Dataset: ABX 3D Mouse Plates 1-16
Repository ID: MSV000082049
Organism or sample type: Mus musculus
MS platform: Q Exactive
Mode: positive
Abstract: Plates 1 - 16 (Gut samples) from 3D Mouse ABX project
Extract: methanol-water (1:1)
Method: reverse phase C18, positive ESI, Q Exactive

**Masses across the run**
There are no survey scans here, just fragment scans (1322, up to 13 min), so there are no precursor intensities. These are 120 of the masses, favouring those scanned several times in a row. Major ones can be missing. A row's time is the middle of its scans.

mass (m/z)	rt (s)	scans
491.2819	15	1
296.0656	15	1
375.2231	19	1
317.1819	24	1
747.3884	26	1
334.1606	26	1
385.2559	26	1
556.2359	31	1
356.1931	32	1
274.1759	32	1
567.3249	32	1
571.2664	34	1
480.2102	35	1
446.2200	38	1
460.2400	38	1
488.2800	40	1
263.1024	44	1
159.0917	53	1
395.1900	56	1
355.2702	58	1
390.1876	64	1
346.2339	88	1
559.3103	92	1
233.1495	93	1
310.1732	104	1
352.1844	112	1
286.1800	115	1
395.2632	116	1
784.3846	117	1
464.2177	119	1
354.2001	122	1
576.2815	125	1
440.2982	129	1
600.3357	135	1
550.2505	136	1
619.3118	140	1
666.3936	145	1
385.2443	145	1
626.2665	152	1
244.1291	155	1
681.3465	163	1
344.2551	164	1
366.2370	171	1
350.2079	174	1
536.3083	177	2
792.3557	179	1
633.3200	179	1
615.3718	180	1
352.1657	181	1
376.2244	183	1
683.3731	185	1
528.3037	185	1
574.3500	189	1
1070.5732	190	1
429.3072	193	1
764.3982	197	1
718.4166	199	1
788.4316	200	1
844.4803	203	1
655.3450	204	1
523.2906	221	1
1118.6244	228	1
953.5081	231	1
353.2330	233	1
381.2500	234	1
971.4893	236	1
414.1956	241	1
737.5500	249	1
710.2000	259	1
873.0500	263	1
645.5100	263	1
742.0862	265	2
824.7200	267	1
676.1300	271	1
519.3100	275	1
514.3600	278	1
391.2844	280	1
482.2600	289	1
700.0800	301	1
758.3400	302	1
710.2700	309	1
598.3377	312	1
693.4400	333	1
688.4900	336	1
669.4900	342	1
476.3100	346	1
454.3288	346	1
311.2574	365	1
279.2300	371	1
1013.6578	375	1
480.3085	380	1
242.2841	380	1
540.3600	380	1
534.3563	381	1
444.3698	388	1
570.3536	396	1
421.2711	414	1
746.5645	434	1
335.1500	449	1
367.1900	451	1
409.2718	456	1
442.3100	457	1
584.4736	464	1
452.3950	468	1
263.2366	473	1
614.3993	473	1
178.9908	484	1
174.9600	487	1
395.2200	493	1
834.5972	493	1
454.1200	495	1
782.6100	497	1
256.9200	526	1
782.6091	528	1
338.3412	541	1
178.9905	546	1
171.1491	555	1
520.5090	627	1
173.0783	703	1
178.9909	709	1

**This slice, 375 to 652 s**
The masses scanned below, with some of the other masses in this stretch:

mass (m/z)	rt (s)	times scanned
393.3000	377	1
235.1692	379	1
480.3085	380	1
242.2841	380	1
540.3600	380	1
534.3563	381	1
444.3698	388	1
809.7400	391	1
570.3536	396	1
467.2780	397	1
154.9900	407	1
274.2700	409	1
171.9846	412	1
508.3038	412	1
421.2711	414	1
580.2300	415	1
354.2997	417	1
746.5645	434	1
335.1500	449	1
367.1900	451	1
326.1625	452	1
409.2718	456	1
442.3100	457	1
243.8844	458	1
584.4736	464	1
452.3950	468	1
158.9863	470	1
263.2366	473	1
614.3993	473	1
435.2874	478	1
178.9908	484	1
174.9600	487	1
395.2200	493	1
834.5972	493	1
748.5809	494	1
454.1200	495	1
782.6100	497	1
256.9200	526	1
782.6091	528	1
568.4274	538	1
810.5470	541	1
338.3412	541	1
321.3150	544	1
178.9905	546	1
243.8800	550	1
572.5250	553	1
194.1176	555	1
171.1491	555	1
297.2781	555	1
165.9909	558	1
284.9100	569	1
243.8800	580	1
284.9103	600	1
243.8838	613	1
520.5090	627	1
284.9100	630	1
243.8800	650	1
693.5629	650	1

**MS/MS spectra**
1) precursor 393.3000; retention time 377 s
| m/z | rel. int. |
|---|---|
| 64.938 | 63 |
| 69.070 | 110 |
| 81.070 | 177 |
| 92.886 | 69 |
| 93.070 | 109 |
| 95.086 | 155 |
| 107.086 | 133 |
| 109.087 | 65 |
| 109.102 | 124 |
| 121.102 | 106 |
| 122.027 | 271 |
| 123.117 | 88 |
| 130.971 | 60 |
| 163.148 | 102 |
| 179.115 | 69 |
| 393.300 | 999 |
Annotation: Ion formula probably C24H41O4+.
Peak formulas, by exact mass: 393.300 = precursor; 163.148 = C12H19+; 123.117 = C9H15+; 121.102 = C9H13+; 109.102 = C8H13+; 107.086 = C8H11+; 95.086 = C7H11+; 93.070 = C7H9+; 81.070 = C6H9+; 69.070 = C5H9+
Possible structures for C24H40O4 [M+H]+ (probability): Muqubilin, CC(=CCCC1(C)CCC(C(C)C(=O)O)OO1)CCC1=C(C)CCCC1(C)C: 22%; C=C1CCCC2C1(C)CCC(C)C2(C)CCC1(C)CCC(C(C)C(=O)O)OO1: 11%; CC(C)=CCCC(C)=CCCC(C)=CCCC1(C)CCC(C(C)C(=O)O)OO1: 6%; CC(=CCCC1(C)COC(C(C)C(=O)O)CO1)CCC1=C(C)CCCC1(C)C: 5%; other: 56%

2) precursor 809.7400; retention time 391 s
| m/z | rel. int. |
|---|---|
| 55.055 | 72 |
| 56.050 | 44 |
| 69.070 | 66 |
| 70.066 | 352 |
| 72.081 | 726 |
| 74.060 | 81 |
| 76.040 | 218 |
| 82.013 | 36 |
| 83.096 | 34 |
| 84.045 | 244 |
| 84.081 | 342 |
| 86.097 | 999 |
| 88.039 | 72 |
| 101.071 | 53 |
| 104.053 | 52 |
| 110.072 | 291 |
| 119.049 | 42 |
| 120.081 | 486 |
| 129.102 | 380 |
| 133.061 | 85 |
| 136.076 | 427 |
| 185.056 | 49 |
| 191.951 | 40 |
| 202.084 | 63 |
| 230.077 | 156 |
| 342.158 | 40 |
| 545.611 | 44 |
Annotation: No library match. Formula: undetermined. Fragments with one fitting formula: 136.076 C8H10NO+, 120.081 C8H10N+, 110.072 C5H8N3+, 101.071 C4H9N2O+, 88.039 C3H6NO2+, 86.097 C5H12N+, 84.081 C5H10N+, 84.045 C4H6NO+, 76.040 C2H6NO2+, 74.060 C3H8NO+, 72.081 C4H10N+, 70.066 C4H8N+, 69.070 C5H9+, 55.055 C4H7+.

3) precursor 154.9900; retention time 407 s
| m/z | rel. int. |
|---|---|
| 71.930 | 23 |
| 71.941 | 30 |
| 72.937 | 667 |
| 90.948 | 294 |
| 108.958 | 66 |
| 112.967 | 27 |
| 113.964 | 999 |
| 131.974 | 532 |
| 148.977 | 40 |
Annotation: Reads as inorganic or metal-containing ion.

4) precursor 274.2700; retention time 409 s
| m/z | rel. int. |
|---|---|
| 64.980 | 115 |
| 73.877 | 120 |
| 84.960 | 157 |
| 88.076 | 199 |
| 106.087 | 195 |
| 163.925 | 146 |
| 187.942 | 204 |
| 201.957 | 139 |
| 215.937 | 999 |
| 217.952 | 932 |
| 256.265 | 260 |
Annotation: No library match. Formula: undetermined.

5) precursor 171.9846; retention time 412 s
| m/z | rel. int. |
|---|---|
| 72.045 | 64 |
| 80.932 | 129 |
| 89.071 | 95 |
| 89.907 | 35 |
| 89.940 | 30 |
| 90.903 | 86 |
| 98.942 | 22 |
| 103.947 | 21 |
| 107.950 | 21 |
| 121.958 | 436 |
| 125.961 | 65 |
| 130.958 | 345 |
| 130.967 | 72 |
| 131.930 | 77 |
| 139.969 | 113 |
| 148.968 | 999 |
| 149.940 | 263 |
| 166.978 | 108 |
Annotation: Reads as inorganic or metal-containing ion.

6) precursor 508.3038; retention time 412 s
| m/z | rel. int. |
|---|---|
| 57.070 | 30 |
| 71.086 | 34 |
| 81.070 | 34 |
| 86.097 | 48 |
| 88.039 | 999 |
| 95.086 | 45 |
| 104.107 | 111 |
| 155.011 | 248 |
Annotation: Ion formula probably C24H47NO8P+. Likely class: Glycerophospholipids.
Peak formulas, by exact mass: 155.011 = C3H8O5P+; 104.107 = C5H14NO+; 95.086 = C7H11+; 88.039 = C3H6NO2+; 86.097 = C5H12N+

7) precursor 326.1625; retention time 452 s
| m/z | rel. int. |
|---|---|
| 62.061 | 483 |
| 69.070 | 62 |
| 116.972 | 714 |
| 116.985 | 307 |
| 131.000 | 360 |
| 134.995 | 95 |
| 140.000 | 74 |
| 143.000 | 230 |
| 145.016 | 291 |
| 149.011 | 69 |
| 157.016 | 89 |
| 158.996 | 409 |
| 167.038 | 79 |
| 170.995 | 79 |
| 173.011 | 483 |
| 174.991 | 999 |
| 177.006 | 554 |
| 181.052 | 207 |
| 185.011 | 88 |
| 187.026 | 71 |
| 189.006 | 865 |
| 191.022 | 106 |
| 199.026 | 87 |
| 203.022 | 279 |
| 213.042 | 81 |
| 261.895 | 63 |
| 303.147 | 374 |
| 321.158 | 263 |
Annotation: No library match. Formula: undetermined. Fragments with one fitting formula: 69.070 C5H9+, 62.061 C2H8NO+.

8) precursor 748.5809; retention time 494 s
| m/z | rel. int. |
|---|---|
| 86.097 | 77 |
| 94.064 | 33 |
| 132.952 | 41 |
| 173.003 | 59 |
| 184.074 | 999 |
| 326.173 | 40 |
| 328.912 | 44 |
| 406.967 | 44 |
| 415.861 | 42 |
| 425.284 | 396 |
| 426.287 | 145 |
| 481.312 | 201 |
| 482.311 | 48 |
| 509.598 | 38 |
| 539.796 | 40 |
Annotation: Fragments are those of a phosphatidylcholine. Mass fits PC 33:0, C41H82NO8P, as [M+H]+. Sum composition; the individual chains are not resolved.
Peak formulas, by exact mass: 326.173 = C13H29NO6P+; 184.074 = C5H15NO4P+; 86.097 = C5H12N+

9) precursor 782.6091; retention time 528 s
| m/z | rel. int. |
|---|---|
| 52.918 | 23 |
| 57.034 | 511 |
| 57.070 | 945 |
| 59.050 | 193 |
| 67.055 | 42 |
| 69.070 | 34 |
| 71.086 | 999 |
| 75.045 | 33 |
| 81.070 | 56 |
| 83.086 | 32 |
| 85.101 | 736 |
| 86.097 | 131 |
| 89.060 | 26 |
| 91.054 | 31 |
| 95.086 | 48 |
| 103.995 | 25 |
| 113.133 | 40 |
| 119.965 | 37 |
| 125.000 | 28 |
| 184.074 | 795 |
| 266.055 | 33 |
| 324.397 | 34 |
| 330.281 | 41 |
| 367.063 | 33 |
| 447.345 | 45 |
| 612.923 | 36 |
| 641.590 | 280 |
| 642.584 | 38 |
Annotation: The ion is best explained as C45H85NO7P+.
Peak formulas, by exact mass: 641.590 = C43H77O3+ (loss of C2H8NO4P); 330.281 = C22H36NO+; 184.074 = C5H15NO4P+; 95.086 = C7H11+; 86.097 = C5H12N+; 85.101 = C6H13+; 81.070 = C6H9+; 71.086 = C5H11+; 67.055 = C5H7+; 59.050 = C3H7O+; 57.070 = C4H9+; 57.034 = C3H5O+

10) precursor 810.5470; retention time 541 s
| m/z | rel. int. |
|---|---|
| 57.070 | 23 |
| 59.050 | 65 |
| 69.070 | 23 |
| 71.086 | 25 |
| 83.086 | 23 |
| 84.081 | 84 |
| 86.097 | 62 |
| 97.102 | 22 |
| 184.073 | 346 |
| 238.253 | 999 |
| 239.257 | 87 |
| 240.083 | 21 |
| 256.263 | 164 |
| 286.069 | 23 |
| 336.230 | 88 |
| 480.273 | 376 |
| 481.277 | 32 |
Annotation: Tentatively the lipid PI-Cer 35:1;O3 (C41H80NO12P, [M+H]+).
Peak formulas, by exact mass: 480.273 = C22H43NO8P+; 336.230 = C16H35NO4P+; 256.263 = C16H34NO+; 238.253 = C16H32N+; 184.073 = C5H15NO4P+; 86.097 = C5H12N+; 84.081 = C5H10N+; 59.050 = C3H7O+

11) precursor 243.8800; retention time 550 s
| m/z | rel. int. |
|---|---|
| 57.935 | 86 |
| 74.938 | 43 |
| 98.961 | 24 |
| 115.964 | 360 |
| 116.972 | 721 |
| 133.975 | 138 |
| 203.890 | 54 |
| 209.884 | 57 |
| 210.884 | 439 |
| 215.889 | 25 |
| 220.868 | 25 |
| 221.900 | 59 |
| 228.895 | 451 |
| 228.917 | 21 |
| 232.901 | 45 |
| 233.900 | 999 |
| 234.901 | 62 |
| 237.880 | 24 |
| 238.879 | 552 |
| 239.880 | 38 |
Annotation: Reads as inorganic or metal-containing ion.

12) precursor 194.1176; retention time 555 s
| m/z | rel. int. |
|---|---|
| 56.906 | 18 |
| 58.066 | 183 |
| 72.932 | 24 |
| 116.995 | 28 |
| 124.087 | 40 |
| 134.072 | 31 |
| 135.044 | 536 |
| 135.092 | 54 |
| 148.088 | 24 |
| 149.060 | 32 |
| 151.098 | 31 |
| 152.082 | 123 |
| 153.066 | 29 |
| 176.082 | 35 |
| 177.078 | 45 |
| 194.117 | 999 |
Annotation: Ion C11H16NO2+, likely [M+H]+ of C11H15NO2; structure open. This scan alone may not settle the call.
Peak formulas, by exact mass: 194.117 = precursor; 149.060 = C9H9O2+ (loss of C2H7N); 135.044 = C8H7O2+ (loss of C3H9N); 58.066 = C3H8N+ (loss of C8H8O2)

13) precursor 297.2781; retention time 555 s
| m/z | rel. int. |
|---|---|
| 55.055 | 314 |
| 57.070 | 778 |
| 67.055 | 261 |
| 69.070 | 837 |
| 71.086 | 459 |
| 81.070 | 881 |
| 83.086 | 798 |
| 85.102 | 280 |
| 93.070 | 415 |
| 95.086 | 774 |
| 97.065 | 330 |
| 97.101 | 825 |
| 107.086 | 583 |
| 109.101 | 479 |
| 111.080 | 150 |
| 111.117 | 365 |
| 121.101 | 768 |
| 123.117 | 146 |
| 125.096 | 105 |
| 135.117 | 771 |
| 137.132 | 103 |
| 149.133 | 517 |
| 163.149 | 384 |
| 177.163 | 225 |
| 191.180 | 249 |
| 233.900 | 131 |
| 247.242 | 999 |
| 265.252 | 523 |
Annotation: Tentatively the lipid FA 18:1 methyl ester (C19H36O2, [M+H]+).
Peak formulas, by exact mass: 265.252 = C18H33O+ (loss of CH4O); 247.242 = C18H31+; 163.149 = C12H19+; 149.133 = C11H17+; 137.132 = C10H17+ (loss of C9H20O2); 135.117 = C10H15+; 125.096 = C8H13O+ (loss of C11H24O); 123.117 = C9H15+ (loss of C10H22O2); 121.101 = C9H13+; 111.117 = C8H15+ (loss of C11H22O2); 111.080 = C7H11O+ (loss of C12H26O); 109.101 = C8H13+ (loss of C11H24O2); 107.086 = C8H11+; 97.101 = C7H13+; 97.065 = C6H9O+; 95.086 = C7H11+; 93.070 = C7H9+; 85.102 = C6H13+; 83.086 = C6H11+; 81.070 = C6H9+; 71.086 = C5H11+; 69.070 = C5H9+; 67.055 = C5H7+; 57.070 = C4H9+; 55.055 = C4H7+

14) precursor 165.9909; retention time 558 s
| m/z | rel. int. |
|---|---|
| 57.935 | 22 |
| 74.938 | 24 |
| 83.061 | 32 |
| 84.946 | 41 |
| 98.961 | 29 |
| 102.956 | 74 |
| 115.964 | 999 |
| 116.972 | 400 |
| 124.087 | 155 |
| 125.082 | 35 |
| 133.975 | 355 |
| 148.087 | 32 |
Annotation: Reads as inorganic or metal-containing ion.

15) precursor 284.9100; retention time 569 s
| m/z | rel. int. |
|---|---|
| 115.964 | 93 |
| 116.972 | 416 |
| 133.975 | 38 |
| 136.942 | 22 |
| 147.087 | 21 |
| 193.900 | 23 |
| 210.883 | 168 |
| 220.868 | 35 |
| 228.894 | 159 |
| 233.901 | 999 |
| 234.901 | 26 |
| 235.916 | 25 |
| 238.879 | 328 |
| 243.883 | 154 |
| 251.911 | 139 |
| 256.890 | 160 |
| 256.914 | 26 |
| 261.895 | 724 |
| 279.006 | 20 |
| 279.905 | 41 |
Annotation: Reads as inorganic or metal-containing ion.

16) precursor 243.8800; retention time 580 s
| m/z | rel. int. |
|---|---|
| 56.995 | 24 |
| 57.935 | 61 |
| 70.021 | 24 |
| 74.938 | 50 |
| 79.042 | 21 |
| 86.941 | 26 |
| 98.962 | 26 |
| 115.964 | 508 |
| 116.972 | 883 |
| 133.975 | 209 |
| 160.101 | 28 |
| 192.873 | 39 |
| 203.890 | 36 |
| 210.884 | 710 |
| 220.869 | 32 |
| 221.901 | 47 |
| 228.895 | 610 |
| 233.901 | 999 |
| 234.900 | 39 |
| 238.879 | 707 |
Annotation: Reads as inorganic or metal-containing ion.

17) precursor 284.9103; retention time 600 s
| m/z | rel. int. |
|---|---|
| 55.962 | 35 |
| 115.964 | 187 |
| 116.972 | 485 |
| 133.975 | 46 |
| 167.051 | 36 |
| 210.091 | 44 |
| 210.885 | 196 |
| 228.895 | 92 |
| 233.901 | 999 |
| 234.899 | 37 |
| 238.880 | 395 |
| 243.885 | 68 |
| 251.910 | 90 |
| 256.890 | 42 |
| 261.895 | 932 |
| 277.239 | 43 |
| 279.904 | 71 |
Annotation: Reads as inorganic or metal-containing ion.

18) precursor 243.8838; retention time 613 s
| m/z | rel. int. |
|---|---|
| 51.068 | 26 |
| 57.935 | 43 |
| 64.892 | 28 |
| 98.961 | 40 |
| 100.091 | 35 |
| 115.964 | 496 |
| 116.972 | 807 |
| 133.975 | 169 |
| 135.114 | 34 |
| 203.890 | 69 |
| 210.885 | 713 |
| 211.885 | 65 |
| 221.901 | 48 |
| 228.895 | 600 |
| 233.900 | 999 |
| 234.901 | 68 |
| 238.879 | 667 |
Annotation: Reads as inorganic or metal-containing ion.

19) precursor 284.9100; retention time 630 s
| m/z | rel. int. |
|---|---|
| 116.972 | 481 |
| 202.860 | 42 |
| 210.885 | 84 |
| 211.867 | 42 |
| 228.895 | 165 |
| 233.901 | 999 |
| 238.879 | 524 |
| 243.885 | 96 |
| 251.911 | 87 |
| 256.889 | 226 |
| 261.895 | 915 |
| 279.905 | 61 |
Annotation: Reads as inorganic or metal-containing ion.

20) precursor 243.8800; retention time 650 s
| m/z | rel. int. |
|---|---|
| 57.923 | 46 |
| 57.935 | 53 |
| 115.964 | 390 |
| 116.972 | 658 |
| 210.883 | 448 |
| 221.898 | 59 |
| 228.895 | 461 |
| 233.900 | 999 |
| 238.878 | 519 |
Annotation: Reads as inorganic or metal-containing ion.

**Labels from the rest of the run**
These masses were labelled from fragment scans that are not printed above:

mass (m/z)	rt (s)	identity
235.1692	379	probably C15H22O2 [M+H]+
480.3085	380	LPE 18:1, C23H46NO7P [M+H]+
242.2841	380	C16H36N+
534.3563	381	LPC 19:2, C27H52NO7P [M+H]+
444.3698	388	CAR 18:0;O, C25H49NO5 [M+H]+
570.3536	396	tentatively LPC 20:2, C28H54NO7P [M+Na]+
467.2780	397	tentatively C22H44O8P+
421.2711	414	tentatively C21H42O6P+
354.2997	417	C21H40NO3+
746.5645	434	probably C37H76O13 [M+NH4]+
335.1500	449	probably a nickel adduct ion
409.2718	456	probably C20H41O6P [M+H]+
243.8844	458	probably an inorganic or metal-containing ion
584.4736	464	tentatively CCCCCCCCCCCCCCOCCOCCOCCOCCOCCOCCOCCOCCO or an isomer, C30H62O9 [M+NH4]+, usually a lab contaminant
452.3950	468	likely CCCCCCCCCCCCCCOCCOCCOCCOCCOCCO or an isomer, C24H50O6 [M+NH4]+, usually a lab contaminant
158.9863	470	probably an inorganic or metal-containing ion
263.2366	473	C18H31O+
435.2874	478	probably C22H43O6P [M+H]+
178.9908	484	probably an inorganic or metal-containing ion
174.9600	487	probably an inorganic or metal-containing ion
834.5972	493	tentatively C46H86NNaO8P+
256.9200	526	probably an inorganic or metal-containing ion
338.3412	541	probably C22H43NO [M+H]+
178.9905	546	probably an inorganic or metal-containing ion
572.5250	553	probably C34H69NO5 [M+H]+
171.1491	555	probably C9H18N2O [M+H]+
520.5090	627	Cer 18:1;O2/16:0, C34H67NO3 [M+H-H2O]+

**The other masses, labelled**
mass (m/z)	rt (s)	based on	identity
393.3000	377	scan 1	tentatively C24H41O4+
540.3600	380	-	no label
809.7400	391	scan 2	no label
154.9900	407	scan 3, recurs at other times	probably an inorganic or metal-containing ion (perhaps background, or a peak's tail)
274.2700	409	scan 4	no label
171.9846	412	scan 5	probably an inorganic or metal-containing ion
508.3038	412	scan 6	tentatively C24H47NO8P+
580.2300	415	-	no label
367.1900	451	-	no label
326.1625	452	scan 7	no label
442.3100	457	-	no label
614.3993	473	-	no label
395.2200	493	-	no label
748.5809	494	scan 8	PC 33:0, C41H82NO8P [M+H]+
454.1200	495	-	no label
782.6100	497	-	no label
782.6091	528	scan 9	C45H85NO7P+
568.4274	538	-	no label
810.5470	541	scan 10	tentatively PI-Cer 35:1;O3, C41H80NO12P [M+H]+
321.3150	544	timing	probably [M+H-NH3]+ of the molecule that gives 338.3412 (C22H43NO)
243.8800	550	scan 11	probably an inorganic or metal-containing ion
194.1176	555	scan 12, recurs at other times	probably C11H15NO2 [M+H]+ (perhaps background, or a peak's tail)
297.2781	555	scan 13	tentatively FA 18:1 methyl ester, C19H36O2 [M+H]+
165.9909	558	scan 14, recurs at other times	probably an inorganic or metal-containing ion (perhaps background, or a peak's tail)
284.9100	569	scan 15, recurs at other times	probably an inorganic or metal-containing ion (perhaps background, or a peak's tail)
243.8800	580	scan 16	probably an inorganic or metal-containing ion
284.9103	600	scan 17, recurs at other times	probably an inorganic or metal-containing ion (perhaps background, or a peak's tail)
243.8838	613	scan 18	probably an inorganic or metal-containing ion
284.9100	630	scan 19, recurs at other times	probably an inorganic or metal-containing ion (perhaps background, or a peak's tail)
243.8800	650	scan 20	probably an inorganic or metal-containing ion
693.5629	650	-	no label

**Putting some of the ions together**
- At 541 s, 2 masses probably come from one molecule, C22H43NO: 338.3412 [M+H]+ and 321.3150 [M+H-NH3]+.